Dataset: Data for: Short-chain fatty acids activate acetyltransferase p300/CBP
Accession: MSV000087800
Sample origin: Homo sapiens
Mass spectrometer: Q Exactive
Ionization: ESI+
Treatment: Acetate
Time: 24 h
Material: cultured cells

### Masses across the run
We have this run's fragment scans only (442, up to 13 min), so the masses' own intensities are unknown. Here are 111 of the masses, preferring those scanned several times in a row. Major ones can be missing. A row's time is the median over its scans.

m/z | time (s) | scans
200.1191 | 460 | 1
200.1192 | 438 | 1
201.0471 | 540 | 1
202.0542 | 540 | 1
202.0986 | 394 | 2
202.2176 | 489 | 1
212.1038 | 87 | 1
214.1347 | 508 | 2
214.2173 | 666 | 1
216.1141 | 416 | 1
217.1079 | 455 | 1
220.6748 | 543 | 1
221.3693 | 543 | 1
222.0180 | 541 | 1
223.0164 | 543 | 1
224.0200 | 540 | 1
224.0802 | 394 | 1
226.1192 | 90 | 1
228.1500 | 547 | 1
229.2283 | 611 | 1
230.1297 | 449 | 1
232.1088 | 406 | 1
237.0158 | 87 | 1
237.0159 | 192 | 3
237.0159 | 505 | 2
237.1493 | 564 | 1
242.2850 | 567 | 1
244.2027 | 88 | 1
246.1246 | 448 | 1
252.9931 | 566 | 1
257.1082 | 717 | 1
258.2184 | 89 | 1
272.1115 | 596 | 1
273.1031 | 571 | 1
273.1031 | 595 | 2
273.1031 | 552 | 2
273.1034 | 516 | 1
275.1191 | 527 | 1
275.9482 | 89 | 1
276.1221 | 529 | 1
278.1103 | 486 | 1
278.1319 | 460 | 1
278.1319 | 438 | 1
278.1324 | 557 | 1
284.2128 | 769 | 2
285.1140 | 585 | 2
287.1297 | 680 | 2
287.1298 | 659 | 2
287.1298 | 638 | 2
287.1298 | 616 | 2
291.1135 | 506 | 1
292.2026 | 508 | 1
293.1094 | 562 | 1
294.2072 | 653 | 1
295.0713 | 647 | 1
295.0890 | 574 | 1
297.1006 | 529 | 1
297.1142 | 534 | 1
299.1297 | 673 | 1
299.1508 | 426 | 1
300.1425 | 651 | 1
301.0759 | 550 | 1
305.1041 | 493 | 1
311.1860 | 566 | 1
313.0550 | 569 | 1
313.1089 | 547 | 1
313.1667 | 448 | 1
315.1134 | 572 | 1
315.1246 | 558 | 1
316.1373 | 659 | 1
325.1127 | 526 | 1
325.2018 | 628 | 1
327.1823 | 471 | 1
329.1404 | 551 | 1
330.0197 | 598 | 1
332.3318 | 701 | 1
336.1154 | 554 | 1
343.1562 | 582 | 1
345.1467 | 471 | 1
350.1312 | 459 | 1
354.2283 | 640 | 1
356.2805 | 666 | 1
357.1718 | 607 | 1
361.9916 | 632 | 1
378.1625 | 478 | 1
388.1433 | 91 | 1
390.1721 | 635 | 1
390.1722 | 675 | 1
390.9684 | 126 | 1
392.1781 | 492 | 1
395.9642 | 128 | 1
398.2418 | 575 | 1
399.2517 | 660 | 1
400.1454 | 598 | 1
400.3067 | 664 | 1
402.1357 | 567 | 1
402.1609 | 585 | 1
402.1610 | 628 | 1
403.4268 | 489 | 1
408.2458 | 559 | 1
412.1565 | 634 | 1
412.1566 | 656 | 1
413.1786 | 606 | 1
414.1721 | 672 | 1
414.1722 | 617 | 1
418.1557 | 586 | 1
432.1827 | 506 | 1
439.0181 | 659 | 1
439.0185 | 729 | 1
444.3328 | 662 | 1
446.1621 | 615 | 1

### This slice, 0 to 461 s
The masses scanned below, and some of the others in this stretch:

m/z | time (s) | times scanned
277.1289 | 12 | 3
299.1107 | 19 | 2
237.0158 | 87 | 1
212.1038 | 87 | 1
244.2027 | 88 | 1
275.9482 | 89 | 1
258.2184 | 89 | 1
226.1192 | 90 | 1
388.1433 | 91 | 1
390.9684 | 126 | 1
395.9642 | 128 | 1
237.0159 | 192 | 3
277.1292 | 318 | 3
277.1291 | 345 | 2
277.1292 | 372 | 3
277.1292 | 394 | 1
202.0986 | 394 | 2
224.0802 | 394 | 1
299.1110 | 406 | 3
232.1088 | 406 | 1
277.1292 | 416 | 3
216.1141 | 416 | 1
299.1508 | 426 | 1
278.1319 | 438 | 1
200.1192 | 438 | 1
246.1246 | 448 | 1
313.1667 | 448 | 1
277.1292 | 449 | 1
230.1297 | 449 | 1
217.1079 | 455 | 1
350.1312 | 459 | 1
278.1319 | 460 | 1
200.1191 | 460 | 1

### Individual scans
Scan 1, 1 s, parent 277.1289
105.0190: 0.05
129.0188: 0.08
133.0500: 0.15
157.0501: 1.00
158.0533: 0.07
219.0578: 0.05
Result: Level 2: Triethyl citrate | C12H20O7 | [M+H]+ | CCOC(=O)CC(O)(CC(=O)OCC)C(=O)OCC Isomers are not excluded. Class: Organic acids and derivatives > Carboxylic acids and derivatives.
Peak formulas, by exact mass:
  105.0190 C3H5O4+
  129.0188 C5H5O4+
  133.0500 C5H9O4+

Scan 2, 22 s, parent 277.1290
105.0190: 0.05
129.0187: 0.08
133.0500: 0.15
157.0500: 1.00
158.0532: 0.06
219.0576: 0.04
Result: Putatively Triethyl citrate (C12H20O7, [M+H]+): CCOC(=O)CC(O)(CC(=O)OCC)C(=O)OCC Regioisomers cannot be ruled out by MS2. Compound class: Organic acids and derivatives / Carboxylic acids and derivatives.
Peak formulas, by exact mass:
  105.0190 C3H5O4+
  129.0187 C5H5O4+
  133.0500 C5H9O4+

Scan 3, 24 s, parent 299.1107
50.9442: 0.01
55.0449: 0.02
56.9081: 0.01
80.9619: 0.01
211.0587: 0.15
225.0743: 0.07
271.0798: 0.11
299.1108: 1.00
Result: Triethyl citrate, CCOC(=O)CC(O)(CC(=O)OCC)C(=O)OCC; C12H20O7, [M+Na]+. No standard was run. (p = 0.92). Likely class: Carboxylic acids and derivatives.
Peak formulas, by exact mass:
  211.0587 C8H12NaO5+
  225.0743 C9H14NaO5+
  271.0798 C10H16NaO7+
  299.1108 precursor
Possible structures for C12H20O7 [M+Na]+ (probability):
  Triethyl citrate, CCOC(=O)CC(O)(CC(=O)OCC)C(=O)OCC 0.92
  other 0.08

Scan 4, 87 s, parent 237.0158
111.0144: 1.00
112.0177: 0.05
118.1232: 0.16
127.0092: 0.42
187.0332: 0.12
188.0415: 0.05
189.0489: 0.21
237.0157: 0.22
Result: C10H9N2OS2+; most likely C10H8N2OS2 as [M+H]+. No structure assigned. (p = 0.82). Likely class: Pyridines and derivatives.
Peak formulas, by exact mass:
  111.0144 C5H5NS+•
  127.0092 C5H5NOS+•
  187.0332 C10H7N2S+
  189.0489 C10H9N2S+
  237.0157 precursor
Possible structures for C10H8N2OS2 [M+H]+ (probability):
  2-pyridin-2-ylsulfinylsulfanylpyridine, [O-][S+](Sc1ccccn1)c1ccccn1 0.43
  1-oxido-2-(pyridin-2-yldisulfanyl)pyridin-1-ium, [O-][n+]1ccccc1SSc1ccccn1 0.07
  4-pyridin-4-ylsulfinylsulfanylpyridine, O=S(Sc1ccncc1)c1ccncc1 0.04
  other 0.46

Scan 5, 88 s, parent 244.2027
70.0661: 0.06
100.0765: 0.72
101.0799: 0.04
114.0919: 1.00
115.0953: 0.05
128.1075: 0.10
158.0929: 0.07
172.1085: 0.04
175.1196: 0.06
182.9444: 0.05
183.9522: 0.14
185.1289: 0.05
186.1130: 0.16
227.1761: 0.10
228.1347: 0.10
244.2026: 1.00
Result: Composition C12H26N3O2+; not identified further. (p = 0.97).
Peak formulas, by exact mass:
  70.0661 C4H8N+
  100.0765 C5H10NO+
  114.0919 C6H12NO+
  128.1075 C7H14NO+
  158.0929 C6H12N3O2+
  172.1085 C7H14N3O2+
  185.1289 C9H17N2O2+
  227.1761 C12H23N2O2+
  244.2026 precursor

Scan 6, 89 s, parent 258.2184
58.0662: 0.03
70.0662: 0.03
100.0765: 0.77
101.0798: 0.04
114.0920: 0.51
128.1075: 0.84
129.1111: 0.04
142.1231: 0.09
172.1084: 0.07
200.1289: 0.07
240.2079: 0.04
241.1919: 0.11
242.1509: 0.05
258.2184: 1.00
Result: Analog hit: a known compound | CCCC(=O)NCCCCNCCCN | [M+H]+ | delta +42.0106 | +C2H2O. 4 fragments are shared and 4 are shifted. So [M+H]+ of C13H27N3O2. Treat the relationship as a lead only.
Peak formulas, by exact mass:
  58.0662 C3H8N+
  70.0662 C4H8N+
  100.0765 C5H10NO+
  114.0920 C6H12NO+
  128.1075 C7H14NO+
  142.1231 C8H16NO+
  241.1919 C13H25N2O2+
  258.2184 precursor

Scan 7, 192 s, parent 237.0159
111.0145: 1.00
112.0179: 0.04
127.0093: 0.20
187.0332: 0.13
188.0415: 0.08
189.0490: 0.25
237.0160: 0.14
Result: C10H9N2OS2+; most likely C10H8N2OS2 as [M+H]+. No structure assigned. (p = 0.83). Likely class: Pyridines and derivatives.
Peak formulas, by exact mass:
  111.0145 C5H5NS+•
  127.0093 C5H5NOS+•
  187.0332 C10H7N2S+
  189.0490 C10H9N2S+
  237.0160 precursor
Possible structures for C10H8N2OS2 [M+H]+ (probability):
  2-pyridin-2-ylsulfinylsulfanylpyridine, [O-][S+](Sc1ccccn1)c1ccccn1 0.43
  1-oxido-2-(pyridin-2-yldisulfanyl)pyridin-1-ium, [O-][n+]1ccccc1SSc1ccccn1 0.07
  4-pyridin-4-ylsulfinylsulfanylpyridine, O=S(Sc1ccncc1)c1ccncc1 0.04
  other 0.46

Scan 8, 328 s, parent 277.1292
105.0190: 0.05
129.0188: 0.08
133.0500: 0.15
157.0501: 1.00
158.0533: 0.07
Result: [M+H]+ of Triethyl citrate (C12H20O7); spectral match. CCOC(=O)CC(O)(CC(=O)OCC)C(=O)OCC. Compound class: Organic acids and derivatives > Carboxylic acids and derivatives.
Peak formulas, by exact mass:
  105.0190 C3H5O4+
  129.0188 C5H5O4+
  133.0500 C5H9O4+

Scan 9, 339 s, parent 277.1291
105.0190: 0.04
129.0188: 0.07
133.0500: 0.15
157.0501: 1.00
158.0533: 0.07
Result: Putatively Triethyl citrate (C12H20O7, [M+H]+): CCOC(=O)CC(O)(CC(=O)OCC)C(=O)OCC. (Organic acids and derivatives / Carboxylic acids and derivatives).
Peak formulas, by exact mass:
  105.0190 C3H5O4+
  129.0188 C5H5O4+
  133.0500 C5H9O4+

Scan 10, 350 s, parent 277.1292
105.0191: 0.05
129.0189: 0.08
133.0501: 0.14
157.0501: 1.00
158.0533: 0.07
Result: [M+H]+ of Triethyl citrate (C12H20O7); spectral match. CCOC(=O)CC(O)(CC(=O)OCC)C(=O)OCC. Belongs to Carboxylic acids and derivatives.
Peak formulas, by exact mass:
  105.0191 C3H5O4+
  129.0189 C5H5O4+
  133.0501 C5H9O4+

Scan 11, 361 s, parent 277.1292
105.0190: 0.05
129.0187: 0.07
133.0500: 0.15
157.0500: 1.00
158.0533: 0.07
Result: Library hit: Triethyl citrate; C12H20O7; [M+H]+; CCOC(=O)CC(O)(CC(=O)OCC)C(=O)OCC. Belongs to Carboxylic acids and derivatives.
Peak formulas, by exact mass:
  105.0190 C3H5O4+
  129.0187 C5H5O4+
  133.0500 C5H9O4+

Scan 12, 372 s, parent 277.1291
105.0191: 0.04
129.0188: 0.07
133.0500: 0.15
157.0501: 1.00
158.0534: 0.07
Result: C12H20O7, seen as [M+H]+. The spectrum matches Triethyl citrate, CCOC(=O)CC(O)(CC(=O)OCC)C(=O)OCC (MSI level 2). No standard was run, so an isomer is possible. Class: Carboxylic acids and derivatives.
Peak formulas, by exact mass:
  105.0191 C3H5O4+
  129.0188 C5H5O4+
  133.0500 C5H9O4+

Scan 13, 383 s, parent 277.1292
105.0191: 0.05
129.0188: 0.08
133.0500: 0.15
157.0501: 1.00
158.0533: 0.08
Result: Level 2: Triethyl citrate | C12H20O7 | [M+H]+ | CCOC(=O)CC(O)(CC(=O)OCC)C(=O)OCC. Compound class: Carboxylic acids and derivatives.
Peak formulas, by exact mass:
  105.0191 C3H5O4+
  129.0188 C5H5O4+
  133.0500 C5H9O4+

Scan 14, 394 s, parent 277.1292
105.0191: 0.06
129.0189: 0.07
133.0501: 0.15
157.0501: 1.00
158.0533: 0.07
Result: [M+H]+, C12H20O7, C(=O)(CC(O)(CC(=O)OCC)C(=O)OCC)OCC, Triethyl citrate [level 2]. Compound class: Organic acids and derivatives / Carboxylic acids and derivatives.
Peak formulas, by exact mass:
  105.0191 C3H5O4+
  129.0189 C5H5O4+
  133.0501 C5H9O4+

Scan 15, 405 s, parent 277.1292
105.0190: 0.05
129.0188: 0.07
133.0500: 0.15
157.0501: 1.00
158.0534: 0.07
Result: Level 2: Triethyl citrate | C12H20O7 | [M+H]+ | CCOC(=O)CC(O)(CC(=O)OCC)C(=O)OCC A positional isomer or stereoisomer could give the same spectrum. (Carboxylic acids and derivatives).
Peak formulas, by exact mass:
  105.0190 C3H5O4+
  129.0188 C5H5O4+
  133.0500 C5H9O4+

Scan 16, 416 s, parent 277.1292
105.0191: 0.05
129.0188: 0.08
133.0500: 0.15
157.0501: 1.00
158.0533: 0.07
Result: [M+H]+ of Triethyl citrate (C12H20O7); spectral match. CCOC(=O)CC(O)(CC(=O)OCC)C(=O)OCC. Class: Organic acids and derivatives > Carboxylic acids and derivatives.
Peak formulas, by exact mass:
  105.0191 C3H5O4+
  129.0188 C5H5O4+
  133.0500 C5H9O4+

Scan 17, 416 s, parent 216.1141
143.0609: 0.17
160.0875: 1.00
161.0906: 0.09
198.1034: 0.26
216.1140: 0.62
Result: C12H14N3O+; most likely C12H13N3O as [M+H]+. No structure assigned. (p = 1.00). Likely class: Quinolines and derivatives.
Peak formulas, by exact mass:
  143.0609 C9H7N2+
  160.0875 C9H10N3+
  198.1034 C12H12N3+
  216.1140 precursor
Possible structures for C12H13N3O [M+H]+ (probability):
  CCC(=O)NNc1ccc2ccccc2n1 (in silico) 0.19
  other 0.81

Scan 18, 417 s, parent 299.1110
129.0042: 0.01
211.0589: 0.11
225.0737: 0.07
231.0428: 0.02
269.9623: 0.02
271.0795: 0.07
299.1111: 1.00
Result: Triethyl citrate, CCOC(=O)CC(O)(CC(=O)OCC)C(=O)OCC; C12H20O7, [M+Na]+. No standard was run. (p = 0.91). Likely class: Carboxylic acids and derivatives.
Peak formulas, by exact mass:
  211.0589 C8H12NaO5+
  225.0737 C9H14NaO5+
  271.0795 C10H16NaO7+
  299.1111 precursor
Possible structures for C12H20O7 [M+Na]+ (probability):
  Triethyl citrate, CCOC(=O)CC(O)(CC(=O)OCC)C(=O)OCC 0.91
  other 0.09

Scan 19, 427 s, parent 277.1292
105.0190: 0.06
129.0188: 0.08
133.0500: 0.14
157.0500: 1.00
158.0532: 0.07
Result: [M+H]+ of Triethyl citrate (C12H20O7); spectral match. CCOC(=O)CC(O)(CC(=O)OCC)C(=O)OCC. Belongs to Organic acids and derivatives > Carboxylic acids and derivatives.
Peak formulas, by exact mass:
  105.0190 C3H5O4+
  129.0188 C5H5O4+
  133.0500 C5H9O4+

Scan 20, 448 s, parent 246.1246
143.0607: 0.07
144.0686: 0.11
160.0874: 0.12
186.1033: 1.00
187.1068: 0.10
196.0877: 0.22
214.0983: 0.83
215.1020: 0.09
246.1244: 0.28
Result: C13H16N3O2+; most likely C13H15N3O2 as [M+H]+. No structure assigned. (p = 1.00).
Peak formulas, by exact mass:
  143.0607 C9H7N2+
  144.0686 C9H8N2+•
  160.0874 C9H10N3+
  186.1033 C11H12N3+
  196.0877 C12H10N3+
  214.0983 C12H12N3O+
  246.1244 precursor
Possible structures for C13H15N3O2 [M+H]+ (probability):
  COC(C)C(=O)NNc1ccc2ccccc2n1 (in silico) 0.08
  COC(C)C(=O)NNC=C1C=Nc2ccccc21 (in silico) 0.04
  other 0.88

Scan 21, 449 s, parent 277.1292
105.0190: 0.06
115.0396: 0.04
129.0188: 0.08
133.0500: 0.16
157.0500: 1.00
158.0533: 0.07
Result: Triethyl citrate, C12H20O7, [M+H]+, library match (level 2). SMILES CCOC(=O)CC(O)(CC(=O)OCC)C(=O)OCC A positional isomer or stereoisomer could give the same spectrum. (Carboxylic acids and derivatives).
Peak formulas, by exact mass:
  105.0190 C3H5O4+
  115.0396 C5H7O3+
  129.0188 C5H5O4+
  133.0500 C5H9O4+

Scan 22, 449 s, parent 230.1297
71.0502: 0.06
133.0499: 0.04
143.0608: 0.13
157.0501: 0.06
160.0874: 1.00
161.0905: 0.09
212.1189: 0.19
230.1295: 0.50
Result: C13H16N3O+; most likely C13H15N3O as [M+H]+. No structure assigned. (p = 0.99).
Peak formulas, by exact mass:
  71.0502 C4H7O+
  143.0608 C9H7N2+
  160.0874 C9H10N3+
  212.1189 C13H14N3+
  230.1295 precursor
Possible structures for C13H15N3O [M+H]+ (probability):
  CCCC(=O)NNc1ccc2ccccc2n1 (in silico) 0.09
  CC(C)C(=O)NNc1ccc2ccccc2n1 (in silico) 0.04
  other 0.87

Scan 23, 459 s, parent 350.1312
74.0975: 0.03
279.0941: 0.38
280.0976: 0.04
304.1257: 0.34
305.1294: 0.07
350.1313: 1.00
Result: C20H17FN3O2+ fits the precursor's mass; [M+H]+ of C20H16FN3O2. Structure not assigned.
Peak formulas, by exact mass:
  279.0941 C17H12FN2O+
  304.1257 C19H15FN3+
  350.1313 precursor

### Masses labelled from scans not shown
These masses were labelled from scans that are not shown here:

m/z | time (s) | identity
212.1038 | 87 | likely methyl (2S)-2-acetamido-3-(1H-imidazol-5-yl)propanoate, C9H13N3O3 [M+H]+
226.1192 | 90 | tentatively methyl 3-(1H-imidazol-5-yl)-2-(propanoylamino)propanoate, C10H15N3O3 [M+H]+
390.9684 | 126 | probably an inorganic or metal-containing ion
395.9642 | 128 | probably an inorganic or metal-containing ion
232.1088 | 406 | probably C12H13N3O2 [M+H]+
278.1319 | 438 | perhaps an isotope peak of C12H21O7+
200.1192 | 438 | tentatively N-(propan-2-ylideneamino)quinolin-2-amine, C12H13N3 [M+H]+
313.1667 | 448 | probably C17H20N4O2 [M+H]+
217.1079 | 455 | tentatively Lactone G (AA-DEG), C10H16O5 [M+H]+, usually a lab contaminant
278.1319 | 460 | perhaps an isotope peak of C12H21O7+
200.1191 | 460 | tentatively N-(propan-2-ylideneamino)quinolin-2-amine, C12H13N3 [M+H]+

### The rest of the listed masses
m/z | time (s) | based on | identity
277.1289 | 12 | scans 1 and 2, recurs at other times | putatively Triethyl citrate, C12H20O7 [M+H]+, usually a lab contaminant (perhaps background, or a peak's tail)
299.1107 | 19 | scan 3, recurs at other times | Triethyl citrate, C12H20O7 [M+Na]+, usually a lab contaminant (perhaps background, or a peak's tail)
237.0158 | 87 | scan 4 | probably C10H8N2OS2 [M+H]+
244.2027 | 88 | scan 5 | C12H26N3O2+
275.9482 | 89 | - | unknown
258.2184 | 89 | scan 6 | probably C13H27N3O2 [M+H]+
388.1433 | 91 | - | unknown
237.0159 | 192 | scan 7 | probably C10H8N2OS2 [M+H]+
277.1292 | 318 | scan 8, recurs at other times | putatively Triethyl citrate, C12H20O7 [M+H]+, usually a lab contaminant (perhaps background, or a peak's tail)
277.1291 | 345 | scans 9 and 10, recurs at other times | putatively Triethyl citrate, C12H20O7 [M+H]+, usually a lab contaminant (perhaps background, or a peak's tail)
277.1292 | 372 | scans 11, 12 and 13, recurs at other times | putatively Triethyl citrate, C12H20O7 [M+H]+, usually a lab contaminant (perhaps background, or a peak's tail)
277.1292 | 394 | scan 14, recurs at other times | putatively Triethyl citrate, C12H20O7 [M+H]+, usually a lab contaminant (perhaps background, or a peak's tail)
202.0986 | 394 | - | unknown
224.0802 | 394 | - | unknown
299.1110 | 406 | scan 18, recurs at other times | Triethyl citrate, C12H20O7 [M+Na]+, usually a lab contaminant (perhaps background, or a peak's tail)
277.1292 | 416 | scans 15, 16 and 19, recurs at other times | putatively Triethyl citrate, C12H20O7 [M+H]+, usually a lab contaminant (perhaps background, or a peak's tail)
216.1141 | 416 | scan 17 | probably C12H13N3O [M+H]+
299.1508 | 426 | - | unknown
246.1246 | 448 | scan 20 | probably C13H15N3O2 [M+H]+
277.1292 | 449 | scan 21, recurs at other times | putatively Triethyl citrate, C12H20O7 [M+H]+, usually a lab contaminant (perhaps background, or a peak's tail)
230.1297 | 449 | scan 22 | probably C13H15N3O [M+H]+
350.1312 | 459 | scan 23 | probably C20H16FN3O2 [M+H]+